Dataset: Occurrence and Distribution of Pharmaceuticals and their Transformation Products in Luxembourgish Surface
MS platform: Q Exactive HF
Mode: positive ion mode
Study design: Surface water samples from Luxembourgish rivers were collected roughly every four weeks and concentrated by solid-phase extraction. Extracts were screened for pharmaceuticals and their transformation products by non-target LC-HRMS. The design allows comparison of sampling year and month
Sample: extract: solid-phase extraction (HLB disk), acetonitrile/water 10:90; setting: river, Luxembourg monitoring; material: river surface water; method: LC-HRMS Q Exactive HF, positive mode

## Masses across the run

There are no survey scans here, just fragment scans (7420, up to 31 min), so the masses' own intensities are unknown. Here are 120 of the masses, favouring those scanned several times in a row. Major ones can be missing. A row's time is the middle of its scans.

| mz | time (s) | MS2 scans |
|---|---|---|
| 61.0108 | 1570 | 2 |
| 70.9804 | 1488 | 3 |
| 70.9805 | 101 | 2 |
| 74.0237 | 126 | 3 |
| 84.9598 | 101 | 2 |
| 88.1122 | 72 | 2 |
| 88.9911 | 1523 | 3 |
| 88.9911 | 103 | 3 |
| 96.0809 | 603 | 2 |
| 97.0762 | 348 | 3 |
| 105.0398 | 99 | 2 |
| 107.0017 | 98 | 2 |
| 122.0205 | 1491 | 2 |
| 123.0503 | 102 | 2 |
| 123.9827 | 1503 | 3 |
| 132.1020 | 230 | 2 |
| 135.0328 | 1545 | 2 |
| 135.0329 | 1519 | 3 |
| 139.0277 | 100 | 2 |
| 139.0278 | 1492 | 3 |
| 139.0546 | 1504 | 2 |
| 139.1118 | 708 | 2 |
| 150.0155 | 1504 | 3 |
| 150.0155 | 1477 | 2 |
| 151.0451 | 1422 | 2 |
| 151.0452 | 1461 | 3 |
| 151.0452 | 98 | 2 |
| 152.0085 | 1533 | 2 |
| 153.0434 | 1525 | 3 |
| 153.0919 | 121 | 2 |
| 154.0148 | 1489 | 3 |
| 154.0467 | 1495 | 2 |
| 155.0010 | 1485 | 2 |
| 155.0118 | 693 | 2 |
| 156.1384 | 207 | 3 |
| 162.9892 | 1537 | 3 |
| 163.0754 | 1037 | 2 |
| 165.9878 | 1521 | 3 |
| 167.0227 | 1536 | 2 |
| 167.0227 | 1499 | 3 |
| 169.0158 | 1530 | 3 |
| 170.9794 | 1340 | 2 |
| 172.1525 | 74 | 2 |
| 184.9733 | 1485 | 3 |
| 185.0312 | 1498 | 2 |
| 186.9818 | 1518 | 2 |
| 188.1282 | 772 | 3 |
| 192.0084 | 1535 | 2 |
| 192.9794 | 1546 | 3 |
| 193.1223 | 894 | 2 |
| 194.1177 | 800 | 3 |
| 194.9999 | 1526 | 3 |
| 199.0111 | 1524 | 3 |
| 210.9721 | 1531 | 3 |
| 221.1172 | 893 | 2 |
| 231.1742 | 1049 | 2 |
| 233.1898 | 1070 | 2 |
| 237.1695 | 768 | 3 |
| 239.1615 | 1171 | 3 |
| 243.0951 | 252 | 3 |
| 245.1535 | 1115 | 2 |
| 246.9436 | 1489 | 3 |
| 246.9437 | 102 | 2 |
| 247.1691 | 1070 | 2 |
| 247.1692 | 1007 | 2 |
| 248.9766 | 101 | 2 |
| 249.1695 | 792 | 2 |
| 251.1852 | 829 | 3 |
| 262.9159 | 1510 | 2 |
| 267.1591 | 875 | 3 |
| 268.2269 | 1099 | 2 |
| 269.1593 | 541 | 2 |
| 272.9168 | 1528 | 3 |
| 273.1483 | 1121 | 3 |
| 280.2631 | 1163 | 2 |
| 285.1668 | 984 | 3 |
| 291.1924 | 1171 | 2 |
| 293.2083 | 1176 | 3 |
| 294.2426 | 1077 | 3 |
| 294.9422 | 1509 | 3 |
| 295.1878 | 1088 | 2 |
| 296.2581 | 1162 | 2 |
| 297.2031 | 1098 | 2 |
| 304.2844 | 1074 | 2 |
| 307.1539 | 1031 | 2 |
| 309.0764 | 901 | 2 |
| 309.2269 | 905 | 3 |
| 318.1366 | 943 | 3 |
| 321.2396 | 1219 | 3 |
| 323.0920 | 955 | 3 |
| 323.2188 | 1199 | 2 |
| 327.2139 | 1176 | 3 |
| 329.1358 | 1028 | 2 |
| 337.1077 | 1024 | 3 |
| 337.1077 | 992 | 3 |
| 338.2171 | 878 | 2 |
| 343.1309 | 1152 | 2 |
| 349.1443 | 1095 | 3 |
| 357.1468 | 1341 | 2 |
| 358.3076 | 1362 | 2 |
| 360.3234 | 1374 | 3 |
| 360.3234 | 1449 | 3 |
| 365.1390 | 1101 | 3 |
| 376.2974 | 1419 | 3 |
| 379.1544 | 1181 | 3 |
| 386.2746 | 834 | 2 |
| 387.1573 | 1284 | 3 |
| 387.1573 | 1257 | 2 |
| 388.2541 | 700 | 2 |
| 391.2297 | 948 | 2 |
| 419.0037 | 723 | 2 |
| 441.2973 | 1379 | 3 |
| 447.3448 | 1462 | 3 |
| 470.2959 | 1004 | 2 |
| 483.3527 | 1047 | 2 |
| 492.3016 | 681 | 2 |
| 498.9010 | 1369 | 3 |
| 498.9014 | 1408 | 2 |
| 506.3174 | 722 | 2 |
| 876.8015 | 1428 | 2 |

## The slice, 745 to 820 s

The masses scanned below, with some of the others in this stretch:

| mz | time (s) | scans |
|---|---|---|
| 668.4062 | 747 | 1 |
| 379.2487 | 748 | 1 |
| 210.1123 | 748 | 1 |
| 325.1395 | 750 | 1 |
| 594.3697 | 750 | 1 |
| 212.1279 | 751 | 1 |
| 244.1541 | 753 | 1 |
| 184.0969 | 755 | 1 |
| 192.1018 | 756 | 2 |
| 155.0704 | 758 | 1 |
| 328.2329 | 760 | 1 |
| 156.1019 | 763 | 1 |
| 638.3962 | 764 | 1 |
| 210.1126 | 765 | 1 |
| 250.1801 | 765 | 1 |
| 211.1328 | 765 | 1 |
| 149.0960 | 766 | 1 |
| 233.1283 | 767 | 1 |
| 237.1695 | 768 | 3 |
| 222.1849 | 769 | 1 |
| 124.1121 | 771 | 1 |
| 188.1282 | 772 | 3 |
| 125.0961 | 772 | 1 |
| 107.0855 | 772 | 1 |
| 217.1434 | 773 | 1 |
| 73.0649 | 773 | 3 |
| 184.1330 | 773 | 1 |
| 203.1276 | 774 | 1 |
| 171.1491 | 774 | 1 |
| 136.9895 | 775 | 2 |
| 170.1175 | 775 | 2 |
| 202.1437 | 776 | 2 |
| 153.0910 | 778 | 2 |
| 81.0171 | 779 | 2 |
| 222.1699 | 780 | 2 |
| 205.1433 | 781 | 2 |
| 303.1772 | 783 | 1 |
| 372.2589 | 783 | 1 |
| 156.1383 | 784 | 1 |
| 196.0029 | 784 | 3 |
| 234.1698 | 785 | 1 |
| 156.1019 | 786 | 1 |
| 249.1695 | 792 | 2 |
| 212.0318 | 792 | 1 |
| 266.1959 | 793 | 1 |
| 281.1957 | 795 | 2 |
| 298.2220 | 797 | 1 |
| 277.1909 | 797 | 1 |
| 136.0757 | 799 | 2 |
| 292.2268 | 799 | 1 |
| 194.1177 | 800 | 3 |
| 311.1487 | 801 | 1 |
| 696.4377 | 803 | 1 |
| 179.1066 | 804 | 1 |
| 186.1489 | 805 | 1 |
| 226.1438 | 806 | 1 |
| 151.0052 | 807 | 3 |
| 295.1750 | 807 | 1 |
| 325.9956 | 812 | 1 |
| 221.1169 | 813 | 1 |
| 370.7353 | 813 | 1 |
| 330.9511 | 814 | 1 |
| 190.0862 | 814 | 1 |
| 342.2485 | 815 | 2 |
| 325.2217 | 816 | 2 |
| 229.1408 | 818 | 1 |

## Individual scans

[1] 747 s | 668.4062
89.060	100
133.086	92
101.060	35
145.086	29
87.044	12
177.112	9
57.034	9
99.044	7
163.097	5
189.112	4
Likely formula C28H58O16 ([M+NH4]+, ion C28H62NO16+). Estimated probability 0.96.
Assigned peaks:
- m/z 57.034 C3H5O+
- m/z 87.044 C4H7O2+
- m/z 89.060 C4H9O2+
- m/z 99.044 C5H7O2+
- m/z 101.060 C5H9O2+
- m/z 133.086 C6H13O3+
- m/z 145.086 C7H13O3+
- m/z 163.097 C7H15O4+
- m/z 177.112 C8H17O4+
- m/z 189.112 C9H17O4+

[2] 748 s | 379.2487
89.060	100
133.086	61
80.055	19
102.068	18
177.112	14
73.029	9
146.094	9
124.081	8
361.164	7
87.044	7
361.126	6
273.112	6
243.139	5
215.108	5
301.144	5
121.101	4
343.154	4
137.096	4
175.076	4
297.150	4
Ranked ion formulas (unconfirmed): C22H35O5+ 0.52. The first would be C22H34O5 as [M+H]+. If C22H35O5+: assigned ions: 175.076 C11H11O2+, 137.096 C9H13O+, 121.101 C9H13+, 87.044 C4H7O2+, 73.029 C3H5O2+.

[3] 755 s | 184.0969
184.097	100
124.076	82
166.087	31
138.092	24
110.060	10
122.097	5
Likely formula C9H13NO3 ([M+H]+, ion C9H14NO3+). Estimated probability 0.91.
Structure candidates for C9H13NO3 [M+H]+, most likely first:
- 0.07 CC1(C)OC(=O)C2C(=O)NCCC21
- 0.04 O=C(O)CC12CCCN1C(=O)CC2 (in silico)
- 0.89 none of these
Assigned peaks:
- m/z 110.060 C6H8NO+ loss of C3H6O2
- m/z 122.097 C8H12N+ loss of CH2O3
- m/z 124.076 C7H10NO+ loss of C2H4O2
- m/z 138.092 C8H12NO+ loss of CH2O2
- m/z 166.087 C9H12NO2+ loss of H2O
- m/z 184.097 precursor

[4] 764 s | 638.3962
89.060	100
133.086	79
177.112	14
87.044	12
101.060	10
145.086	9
Likely formula C27H56O15 ([M+NH4]+, ion C27H60NO15+). Estimated probability 0.96. Class: Glycerolipids.
Structure candidates for C27H56O15 [M+NH4]+, most likely first:
- 0.11 OCCOCCOCCOCCOCCOCCOCCOCCOCCOCCOCCOCOCCOCCO
- 0.10 OCCOCCOCCOCCOCCOCCOCC(O)COCCOCCOCCOCCOCCOCCO (in silico)
- 0.79 none of these
Assigned peaks:
- m/z 87.044 C4H7O2+
- m/z 89.060 C4H9O2+
- m/z 101.060 C5H9O2+
- m/z 133.086 C6H13O3+
- m/z 145.086 C7H13O3+
- m/z 177.112 C8H17O4+

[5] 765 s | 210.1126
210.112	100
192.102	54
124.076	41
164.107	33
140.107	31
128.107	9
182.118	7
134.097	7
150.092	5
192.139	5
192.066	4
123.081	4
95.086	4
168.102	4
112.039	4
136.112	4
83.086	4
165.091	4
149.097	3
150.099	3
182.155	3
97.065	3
Likely formula C11H15NO3 ([M+H]+, ion C11H16NO3+). Estimated probability 0.83.
Assigned peaks:
- m/z 83.086 C6H11+
- m/z 95.086 C7H11+
- m/z 97.065 C6H9O+
- m/z 112.039 C5H6NO2+ loss of C6H10O
- m/z 123.081 C8H11O+ loss of C3H5NO2
- m/z 124.076 C7H10NO+ loss of C4H6O2
- m/z 128.107 C7H14NO+ loss of C4H2O2
- m/z 134.097 C9H12N+ loss of C2H4O3
- m/z 136.112 C9H14N+ loss of C2H2O3
- m/z 140.107 C8H14NO+ loss of C3H2O2
- m/z 149.097 C10H13O+ loss of CH3NO2
- m/z 150.092 C9H12NO+ loss of C2H4O2
- m/z 164.107 C10H14NO+ loss of CH2O2
- m/z 165.091 C10H13O2+ loss of CH3NO
- m/z 168.102 C9H14NO2+ loss of C2H2O
- m/z 182.118 C10H16NO2+ loss of CO
- m/z 192.102 C11H14NO2+ loss of H2O
- m/z 210.112 precursor

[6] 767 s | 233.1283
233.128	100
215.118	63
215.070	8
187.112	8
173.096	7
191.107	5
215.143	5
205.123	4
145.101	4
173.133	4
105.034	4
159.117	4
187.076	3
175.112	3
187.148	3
Likely formula C13H16N2O2 ([M+H]+, ion C13H17N2O2+). Estimated probability 0.94.
Structure candidates for C13H16N2O2 [M+H]+, most likely first:
- 0.14 Pirmagrel, O=C(O)CCCCCc1cccc2cncn12
- 0.86 none of these
Assigned peaks:
- m/z 105.034 C7H5O+
- m/z 145.101 C11H13+ loss of C2H4N2O2
- m/z 159.117 C12H15+ loss of CH2N2O2
- m/z 173.096 C12H13O+ loss of CH4N2O
- m/z 175.112 C12H15O+ loss of CH2N2O
- m/z 187.076 C12H11O2+ loss of CH6N2
- m/z 191.107 C12H15O2+ loss of CH2N2
- m/z 215.118 C13H15N2O+ loss of H2O
- m/z 233.128 precursor

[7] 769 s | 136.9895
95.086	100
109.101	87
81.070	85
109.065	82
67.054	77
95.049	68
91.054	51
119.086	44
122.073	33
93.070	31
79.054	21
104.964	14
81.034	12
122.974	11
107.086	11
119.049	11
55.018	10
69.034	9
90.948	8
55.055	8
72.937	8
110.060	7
Reads as iron adduct ion (FeC2H9O3+). This scan alone may not settle the call. Estimated probability 0.95.

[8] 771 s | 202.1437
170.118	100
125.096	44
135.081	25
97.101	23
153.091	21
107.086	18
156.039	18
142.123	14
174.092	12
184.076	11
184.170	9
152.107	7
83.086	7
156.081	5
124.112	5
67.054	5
Likely formula C10H19NO3 ([M+H]+, ion C10H20NO3+). Estimated probability 0.96. Class: Fatty Acyls.
Structure candidates for C10H19NO3 [M+H]+, most likely first:
- 0.42 methyl 9-amino-9-oxononanoate, COC(=O)CCCCCCCC(N)=O
- 0.03 10-amino-10-oxodecanoic acid, NC(=O)CCCCCCCCC(=O)O
- 0.03 8-amino-3,6-dimethyl-8-oxooctanoic acid, CC(CCC(C)CC(=O)O)CC(N)=O
- 0.52 none of these
Assigned peaks:
- m/z 67.054 C5H7+
- m/z 83.086 C6H11+
- m/z 97.101 C7H13+
- m/z 107.086 C8H11+
- m/z 124.112 C8H14N+ loss of C2H6O3
- m/z 125.096 C8H13O+ loss of C2H7NO2
- m/z 135.081 C9H11O+
- m/z 142.123 C8H16NO+ loss of C2H4O2
- m/z 152.107 C9H14NO+
- m/z 153.091 C9H13O2+
- m/z 170.118 C9H16NO2+ loss of CH4O

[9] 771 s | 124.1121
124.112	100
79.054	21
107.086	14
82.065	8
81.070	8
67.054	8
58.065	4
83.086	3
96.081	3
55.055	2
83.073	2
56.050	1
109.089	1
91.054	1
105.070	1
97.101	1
Composition C8H14N+; not identified further. Possibly formed in the source. Estimated probability 0.95.
Assigned peaks:
- m/z 55.055 C4H7+ loss of C4H7N
- m/z 56.050 C3H6N+ loss of C5H8
- m/z 58.065 C3H8N+ loss of C5H6
- m/z 67.054 C5H7+ loss of C3H7N
- m/z 79.054 C6H7+ loss of C2H7N
- m/z 81.070 C6H9+ loss of C2H5N
- m/z 82.065 C5H8N+ loss of C3H6
- m/z 83.086 C6H11+ loss of C2H3N
- m/z 96.081 C6H10N+ loss of C2H4
- m/z 97.101 C7H13+ loss of HCN
- m/z 107.086 C8H11+ loss of NH3
- m/z 124.112 precursor

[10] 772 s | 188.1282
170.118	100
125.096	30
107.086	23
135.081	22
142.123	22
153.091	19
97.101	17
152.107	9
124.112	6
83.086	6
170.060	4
[M+H]+ of C9H17NO3; best candidate, uncertain: 9-amino-9-oxononanoic acid, NC(=O)CCCCCCCC(=O)O. Estimated probability 0.52. Class: Fatty Acyls.
Structure candidates for C9H17NO3 [M+H]+, most likely first:
- 0.52 9-amino-9-oxononanoic acid, NC(=O)CCCCCCCC(=O)O
- 0.07 8-amino-7-oxononanoic acid, CC(N)C(=O)CCCCCC(=O)O
- 0.05 8-amino-2-methyl-8-oxooctanoic acid, CC(CCCCCC(N)=O)C(=O)O
- 0.36 none of these
Assigned peaks:
- m/z 83.086 C6H11+
- m/z 97.101 C7H13+ loss of C2H5NO3
- m/z 107.086 C8H11+
- m/z 124.112 C8H14N+ loss of CH2O2 + H2O
- m/z 125.096 C8H13O+ loss of CH5NO2
- m/z 135.081 C9H11O+ loss of 2 H2O + NH3
- m/z 142.123 C8H16NO+ loss of CH2O2
- m/z 152.107 C9H14NO+ loss of 2 H2O
- m/z 153.091 C9H13O2+ loss of H2O + NH3
- m/z 170.118 C9H16NO2+ loss of H2O

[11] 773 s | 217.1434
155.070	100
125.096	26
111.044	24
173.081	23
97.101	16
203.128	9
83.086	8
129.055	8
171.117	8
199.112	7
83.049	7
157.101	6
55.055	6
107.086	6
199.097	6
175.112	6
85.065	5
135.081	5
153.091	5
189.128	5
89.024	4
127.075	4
Likely formula C11H20O4 ([M+H]+, ion C11H21O4+). Estimated probability 0.81.
Assigned peaks:
- m/z 55.055 C4H7+
- m/z 83.049 C5H7O+
- m/z 83.086 C6H11+
- m/z 85.065 C5H9O+
- m/z 89.024 C3H5O3+
- m/z 97.101 C7H13+
- m/z 107.086 C8H11+
- m/z 111.044 C6H7O2+
- m/z 125.096 C8H13O+ loss of C3H8O3
- m/z 127.075 C7H11O2+ loss of C4H10O2
- m/z 129.055 C6H9O3+ loss of C5H12O
- m/z 135.081 C9H11O+
- m/z 153.091 C9H13O2+
- m/z 155.070 C8H11O3+
- m/z 173.081 C8H13O4+ loss of C3H8
- m/z 203.128 C10H19O4+ loss of CH2

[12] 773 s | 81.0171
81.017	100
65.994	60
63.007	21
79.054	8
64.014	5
Neutral losses: H2O to 63.007.

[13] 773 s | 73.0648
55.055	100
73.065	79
Likely formula C4H8O ([M+H]+, ion C4H9O+). Estimated probability 0.95. Class: Organooxygen compounds.
Structure candidates for C4H8O [M+H]+, most likely first:
- 0.47 Butanone, CCC(C)=O
- 0.11 2-methylpropanal, CC(C)C=O
- 0.42 none of these
Assigned peaks:
- m/z 55.055 C4H7+ loss of H2O
- m/z 73.065 precursor

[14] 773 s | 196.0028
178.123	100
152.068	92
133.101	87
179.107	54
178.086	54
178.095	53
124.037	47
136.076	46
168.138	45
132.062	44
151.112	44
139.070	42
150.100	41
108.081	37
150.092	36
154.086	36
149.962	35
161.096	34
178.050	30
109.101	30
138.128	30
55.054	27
Reads as iron adduct ion (FeC4H12O5+). This scan alone may not settle the call. Estimated probability 0.95.

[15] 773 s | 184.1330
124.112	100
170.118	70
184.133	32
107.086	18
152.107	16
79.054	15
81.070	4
Elutes with scan 8, and the two masses fit one molecule, C10H19NO3, as [M+H]+ there and [M+H-H2O]+ here. The ion is then C10H18NO2+.
Assigned peaks:
- m/z 79.054 C6H7+
- m/z 81.070 C6H9+
- m/z 107.086 C8H11+ loss of C2H7NO2
- m/z 124.112 C8H14N+ loss of C2H4O2
- m/z 152.107 C9H14NO+ loss of CH4O
- m/z 170.118 C9H16NO2+ loss of CH2
- m/z 184.133 precursor

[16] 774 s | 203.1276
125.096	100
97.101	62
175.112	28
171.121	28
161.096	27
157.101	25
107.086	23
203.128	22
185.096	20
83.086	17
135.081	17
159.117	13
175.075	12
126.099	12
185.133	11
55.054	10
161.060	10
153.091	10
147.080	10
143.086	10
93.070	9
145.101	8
Likely formula C10H18O4 ([M+H]+, ion C10H19O4+). Estimated probability 0.95.
Structure candidates for C10H18O4 [M+H]+, most likely first:
- 0.18 COC(=O)CCCCCCCC(=O)O
- 0.09 Sebacic acid, O=C(O)CCCCCCCCC(=O)O
- 0.73 none of these
Assigned peaks:
- m/z 55.054 C4H7+
- m/z 83.086 C6H11+
- m/z 93.070 C7H9+
- m/z 97.101 C7H13+
- m/z 107.086 C8H11+
- m/z 125.096 C8H13O+ loss of C2H6O3
- m/z 135.081 C9H11O+
- m/z 153.091 C9H13O2+
- m/z 203.128 precursor

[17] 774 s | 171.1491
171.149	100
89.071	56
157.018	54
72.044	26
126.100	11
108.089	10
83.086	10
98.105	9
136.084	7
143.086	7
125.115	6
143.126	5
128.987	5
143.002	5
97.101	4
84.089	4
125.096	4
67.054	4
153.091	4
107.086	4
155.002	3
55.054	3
[M+H]+ of C9H18N2O; a weak lead is 3-Cyclohexyl-1,1-dimethylurea, CN(C)C(=O)NC1CCCCC1 or something close to it.

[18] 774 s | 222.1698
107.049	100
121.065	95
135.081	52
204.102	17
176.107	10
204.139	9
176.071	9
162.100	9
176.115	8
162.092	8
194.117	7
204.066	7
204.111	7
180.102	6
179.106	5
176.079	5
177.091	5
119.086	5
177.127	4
Tentative composition C10H24NO4+. Another ion of the same compound would help confirm this. Estimated probability 0.88.
Assigned peaks:
- m/z 107.049 C7H7O+
- m/z 119.086 C9H11+
- m/z 121.065 C8H9O+

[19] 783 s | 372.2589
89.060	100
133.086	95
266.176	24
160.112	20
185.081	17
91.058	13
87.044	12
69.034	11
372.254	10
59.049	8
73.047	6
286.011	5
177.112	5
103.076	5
Composition C16H38NO8+; not identified further. Estimated probability 0.97.
Assigned peaks:
- m/z 59.049 C3H7O+
- m/z 69.034 C4H5O+
- m/z 87.044 C4H7O2+
- m/z 89.060 C4H9O2+
- m/z 103.076 C5H11O2+
- m/z 133.086 C6H13O3+
- m/z 160.112 C11H14N+
- m/z 177.112 C8H17O4+
- m/z 185.081 C9H13O4+

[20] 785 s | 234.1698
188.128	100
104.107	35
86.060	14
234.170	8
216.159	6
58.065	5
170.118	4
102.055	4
Composition C11H24NO4+; not identified further. Estimated probability 1.00. Class: Organooxygen compounds.
Assigned peaks:
- m/z 58.065 C3H8N+
- m/z 86.060 C4H8NO+
- m/z 102.055 C4H8NO2+
- m/z 104.107 C5H14NO+
- m/z 170.118 C9H16NO2+
- m/z 188.128 C9H18NO3+ loss of C2H6O
- m/z 216.159 C11H22NO3+ loss of H2O
- m/z 234.170 precursor

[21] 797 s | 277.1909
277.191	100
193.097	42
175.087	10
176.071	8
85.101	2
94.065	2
Likely formula C16H24N2O2 ([M+H]+, ion C16H25N2O2+). Estimated probability 0.98.
Assigned peaks:
- m/z 85.101 C6H13+
- m/z 94.065 C6H8N+
- m/z 175.087 C10H11N2O+
- m/z 176.071 C10H10NO2+
- m/z 193.097 C10H13N2O2+ loss of C6H12
- m/z 277.191 precursor

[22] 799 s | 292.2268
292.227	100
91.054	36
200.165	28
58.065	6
Likely formula C18H30NO2 ([M]+, ion C18H30NO2+). Estimated probability 0.92. Class: Benzene and substituted derivatives.
Structure candidates for C18H30NO2 [M]+, most likely first:
- 0.13 C[N+](C)(CCCCCCCCC(=O)O)Cc1ccccc1 (in silico)
- 0.87 none of these
Assigned peaks:
- m/z 58.065 C3H8N+
- m/z 91.054 C7H7+
- m/z 200.165 C11H22NO2+ loss of C7H8
- m/z 292.227 precursor

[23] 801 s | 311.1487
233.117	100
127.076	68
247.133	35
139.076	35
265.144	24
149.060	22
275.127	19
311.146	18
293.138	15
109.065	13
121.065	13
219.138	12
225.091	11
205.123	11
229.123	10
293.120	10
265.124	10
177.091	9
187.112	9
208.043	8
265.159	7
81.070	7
Likely formula C16H22O6 ([M+H]+, ion C16H23O6+). Estimated probability 0.90.
Assigned peaks:
- m/z 81.070 C6H9+
- m/z 109.065 C7H9O+
- m/z 121.065 C8H9O+
- m/z 127.076 C7H11O2+
- m/z 139.076 C8H11O2+
- m/z 149.060 C9H9O2+
- m/z 177.091 C11H13O2+
- m/z 187.112 C13H15O+
- m/z 205.123 C13H17O2+
- m/z 219.138 C14H19O2+ loss of C2H4O4
- m/z 225.091 C15H13O2+
- m/z 229.123 C15H17O2+
- m/z 233.117 C14H17O3+ loss of C2H6O3
- m/z 247.133 C15H19O3+ loss of CH2O2 + H2O
- m/z 265.144 C15H21O4+ loss of CH2O2
- m/z 275.127 C16H19O4+ loss of 2 H2O
- m/z 293.138 C16H21O5+ loss of H2O
- m/z 311.146 precursor

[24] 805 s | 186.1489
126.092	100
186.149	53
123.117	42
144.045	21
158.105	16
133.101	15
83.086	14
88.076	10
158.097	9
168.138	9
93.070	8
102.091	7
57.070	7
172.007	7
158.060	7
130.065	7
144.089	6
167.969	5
Likely formula C10H19NO2 ([M+H]+, ion C10H20NO2+). Estimated probability 0.70.
Assigned peaks:
- m/z 57.070 C4H9+
- m/z 83.086 C6H11+
- m/z 88.076 C4H10NO+ loss of C6H10O
- m/z 93.070 C7H9+
- m/z 102.091 C5H12NO+ loss of C5H8O
- m/z 123.117 C9H15+ loss of CH5NO2
- m/z 126.092 C7H12NO+ loss of C3H8O
- m/z 133.101 C10H13+ loss of 2 H2O + NH3
- m/z 168.138 C10H18NO+ loss of H2O
- m/z 186.149 precursor

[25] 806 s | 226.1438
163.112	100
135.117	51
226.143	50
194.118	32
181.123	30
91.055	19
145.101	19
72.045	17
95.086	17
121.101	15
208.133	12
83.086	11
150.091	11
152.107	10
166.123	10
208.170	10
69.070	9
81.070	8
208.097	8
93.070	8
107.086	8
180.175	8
Composition C12H20NO3+; not identified further. Estimated probability 1.00.
Assigned peaks:
- m/z 69.070 C5H9+
- m/z 81.070 C6H9+
- m/z 83.086 C6H11+
- m/z 91.055 C7H7+
- m/z 93.070 C7H9+
- m/z 95.086 C7H11+
- m/z 107.086 C8H11+
- m/z 121.101 C9H13+
- m/z 135.117 C10H15+ loss of C2H5NO3
- m/z 145.101 C11H13+
- m/z 150.091 C9H12NO+ loss of C3H8O2
- m/z 152.107 C9H14NO+ loss of C3H6O2
- m/z 163.112 C11H15O+ loss of CH5NO2
- m/z 166.123 C10H16NO+ loss of C2H4O2
- m/z 181.123 C11H17O2+ loss of CH3NO
- m/z 194.118 C11H16NO2+ loss of CH4O
- m/z 208.133 C12H18NO2+ loss of H2O
- m/z 226.143 precursor

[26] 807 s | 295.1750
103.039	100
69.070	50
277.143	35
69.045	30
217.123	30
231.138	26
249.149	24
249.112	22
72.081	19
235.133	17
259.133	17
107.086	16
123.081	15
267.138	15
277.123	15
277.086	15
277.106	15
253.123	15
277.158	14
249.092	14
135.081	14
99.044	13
Low-mass fragments fit 103.039 C4H7O3+, 72.081 C4H10N+, 69.070 C5H9+, 69.045 C3H5N2+.

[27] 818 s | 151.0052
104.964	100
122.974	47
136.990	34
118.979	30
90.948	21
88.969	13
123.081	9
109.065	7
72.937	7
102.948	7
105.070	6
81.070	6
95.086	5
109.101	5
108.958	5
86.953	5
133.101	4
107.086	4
Reads as inorganic or metal-containing ion. Estimated probability 0.80.

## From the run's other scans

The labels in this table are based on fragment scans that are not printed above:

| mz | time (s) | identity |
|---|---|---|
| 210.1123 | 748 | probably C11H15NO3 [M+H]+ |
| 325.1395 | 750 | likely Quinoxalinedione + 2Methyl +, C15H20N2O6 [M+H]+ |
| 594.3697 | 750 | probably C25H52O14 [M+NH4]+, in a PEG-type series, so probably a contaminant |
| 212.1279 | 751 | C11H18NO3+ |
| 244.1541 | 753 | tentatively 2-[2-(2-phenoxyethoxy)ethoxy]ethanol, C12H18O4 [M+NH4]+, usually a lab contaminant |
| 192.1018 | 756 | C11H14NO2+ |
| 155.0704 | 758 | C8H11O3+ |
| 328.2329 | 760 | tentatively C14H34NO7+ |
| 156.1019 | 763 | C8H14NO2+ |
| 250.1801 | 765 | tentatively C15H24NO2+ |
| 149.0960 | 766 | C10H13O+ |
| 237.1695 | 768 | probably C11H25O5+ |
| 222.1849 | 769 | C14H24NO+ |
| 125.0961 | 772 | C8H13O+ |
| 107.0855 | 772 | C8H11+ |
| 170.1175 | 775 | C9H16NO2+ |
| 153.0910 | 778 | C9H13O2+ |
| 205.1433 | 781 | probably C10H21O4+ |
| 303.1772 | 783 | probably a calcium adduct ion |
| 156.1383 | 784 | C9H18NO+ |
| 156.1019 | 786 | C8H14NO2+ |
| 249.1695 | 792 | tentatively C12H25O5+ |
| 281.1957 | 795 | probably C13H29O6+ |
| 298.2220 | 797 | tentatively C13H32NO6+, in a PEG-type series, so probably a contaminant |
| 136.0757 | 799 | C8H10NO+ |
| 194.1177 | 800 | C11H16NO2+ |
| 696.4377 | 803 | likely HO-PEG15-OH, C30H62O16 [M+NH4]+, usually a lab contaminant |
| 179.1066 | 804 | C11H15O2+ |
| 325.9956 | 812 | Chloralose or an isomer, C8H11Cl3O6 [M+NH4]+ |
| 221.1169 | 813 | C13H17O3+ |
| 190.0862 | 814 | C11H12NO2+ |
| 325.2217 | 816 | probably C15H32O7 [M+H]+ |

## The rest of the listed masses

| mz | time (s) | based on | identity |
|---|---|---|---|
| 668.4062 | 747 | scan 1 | probably C28H58O16 [M+NH4]+, in a PEG-type series, so probably a contaminant |
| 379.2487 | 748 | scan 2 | unknown |
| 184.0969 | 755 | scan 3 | probably C9H13NO3 [M+H]+ |
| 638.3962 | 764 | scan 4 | probably C27H56O15 [M+NH4]+, in a PEG-type series, so probably a contaminant |
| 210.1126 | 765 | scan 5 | probably C11H15NO3 [M+H]+ |
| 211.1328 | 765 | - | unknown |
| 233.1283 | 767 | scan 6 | probably C13H16N2O2 [M+H]+ |
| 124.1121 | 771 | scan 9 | C8H14N+ |
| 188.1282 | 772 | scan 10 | tentatively 9-amino-9-oxononanoic acid, C9H17NO3 [M+H]+ |
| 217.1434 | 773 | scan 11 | probably C11H20O4 [M+H]+ |
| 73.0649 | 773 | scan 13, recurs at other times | probably C4H8O [M+H]+ (perhaps background, or a peak's tail) |
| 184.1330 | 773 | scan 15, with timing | probably [M+H-H2O]+ of the molecule that gives 202.1437 (C10H19NO3) |
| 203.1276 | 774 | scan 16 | probably C10H18O4 [M+H]+ |
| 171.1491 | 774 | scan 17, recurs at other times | tentatively 3-Cyclohexyl-1,1-dimethylurea or an isomer, C9H18N2O [M+H]+ (perhaps background, or a peak's tail) |
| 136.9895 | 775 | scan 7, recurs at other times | probably an iron adduct ion (perhaps background, or a peak's tail) |
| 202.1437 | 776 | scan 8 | probably C10H19NO3 [M+H]+ |
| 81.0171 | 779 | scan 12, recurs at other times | unknown (perhaps background, or a peak's tail) |
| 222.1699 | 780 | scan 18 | tentatively C10H24NO4+, in a PEG-type series, so probably a contaminant |
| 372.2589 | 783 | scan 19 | C16H38NO8+ |
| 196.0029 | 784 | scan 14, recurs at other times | probably an iron adduct ion (perhaps background, or a peak's tail) |
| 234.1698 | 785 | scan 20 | C11H24NO4+ |
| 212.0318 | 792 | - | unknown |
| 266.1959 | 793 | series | probably a PEG-type polymer or detergent, one of a series with steps of C2H4O |
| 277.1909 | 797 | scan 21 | probably C16H24N2O2 [M+H]+ |
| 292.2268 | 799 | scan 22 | probably C18H30NO2 [M]+ |
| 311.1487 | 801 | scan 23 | probably C16H22O6 [M+H]+ |
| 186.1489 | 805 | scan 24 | probably C10H19NO2 [M+H]+ |
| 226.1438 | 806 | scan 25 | C12H20NO3+ |
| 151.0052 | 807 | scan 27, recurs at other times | probably an inorganic or metal-containing ion (perhaps background, or a peak's tail) |
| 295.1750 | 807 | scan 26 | unknown |
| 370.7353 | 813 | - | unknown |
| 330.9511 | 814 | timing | probably [M+Na]+ of the molecule that gives 325.9956 (Chloralose or an isomer) |
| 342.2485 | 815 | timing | probably [M+NH4]+ of the molecule that gives 325.2217 (C15H32O7) |
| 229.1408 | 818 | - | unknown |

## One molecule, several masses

- At 776 s, 2 masses probably come from one molecule, C10H19NO3: 202.1437 [M+H]+ and 184.1330 [M+H-H2O]+.
- At 812 s, 2 masses probably come from one molecule, Chloralose or an isomer (C8H11Cl3O6): 325.9956 [M+NH4]+ and 330.9511 [M+Na]+.
- At 816 s, 2 masses probably come from one molecule, C15H32O7: 325.2217 [M+H]+ and 342.2485 [M+NH4]+.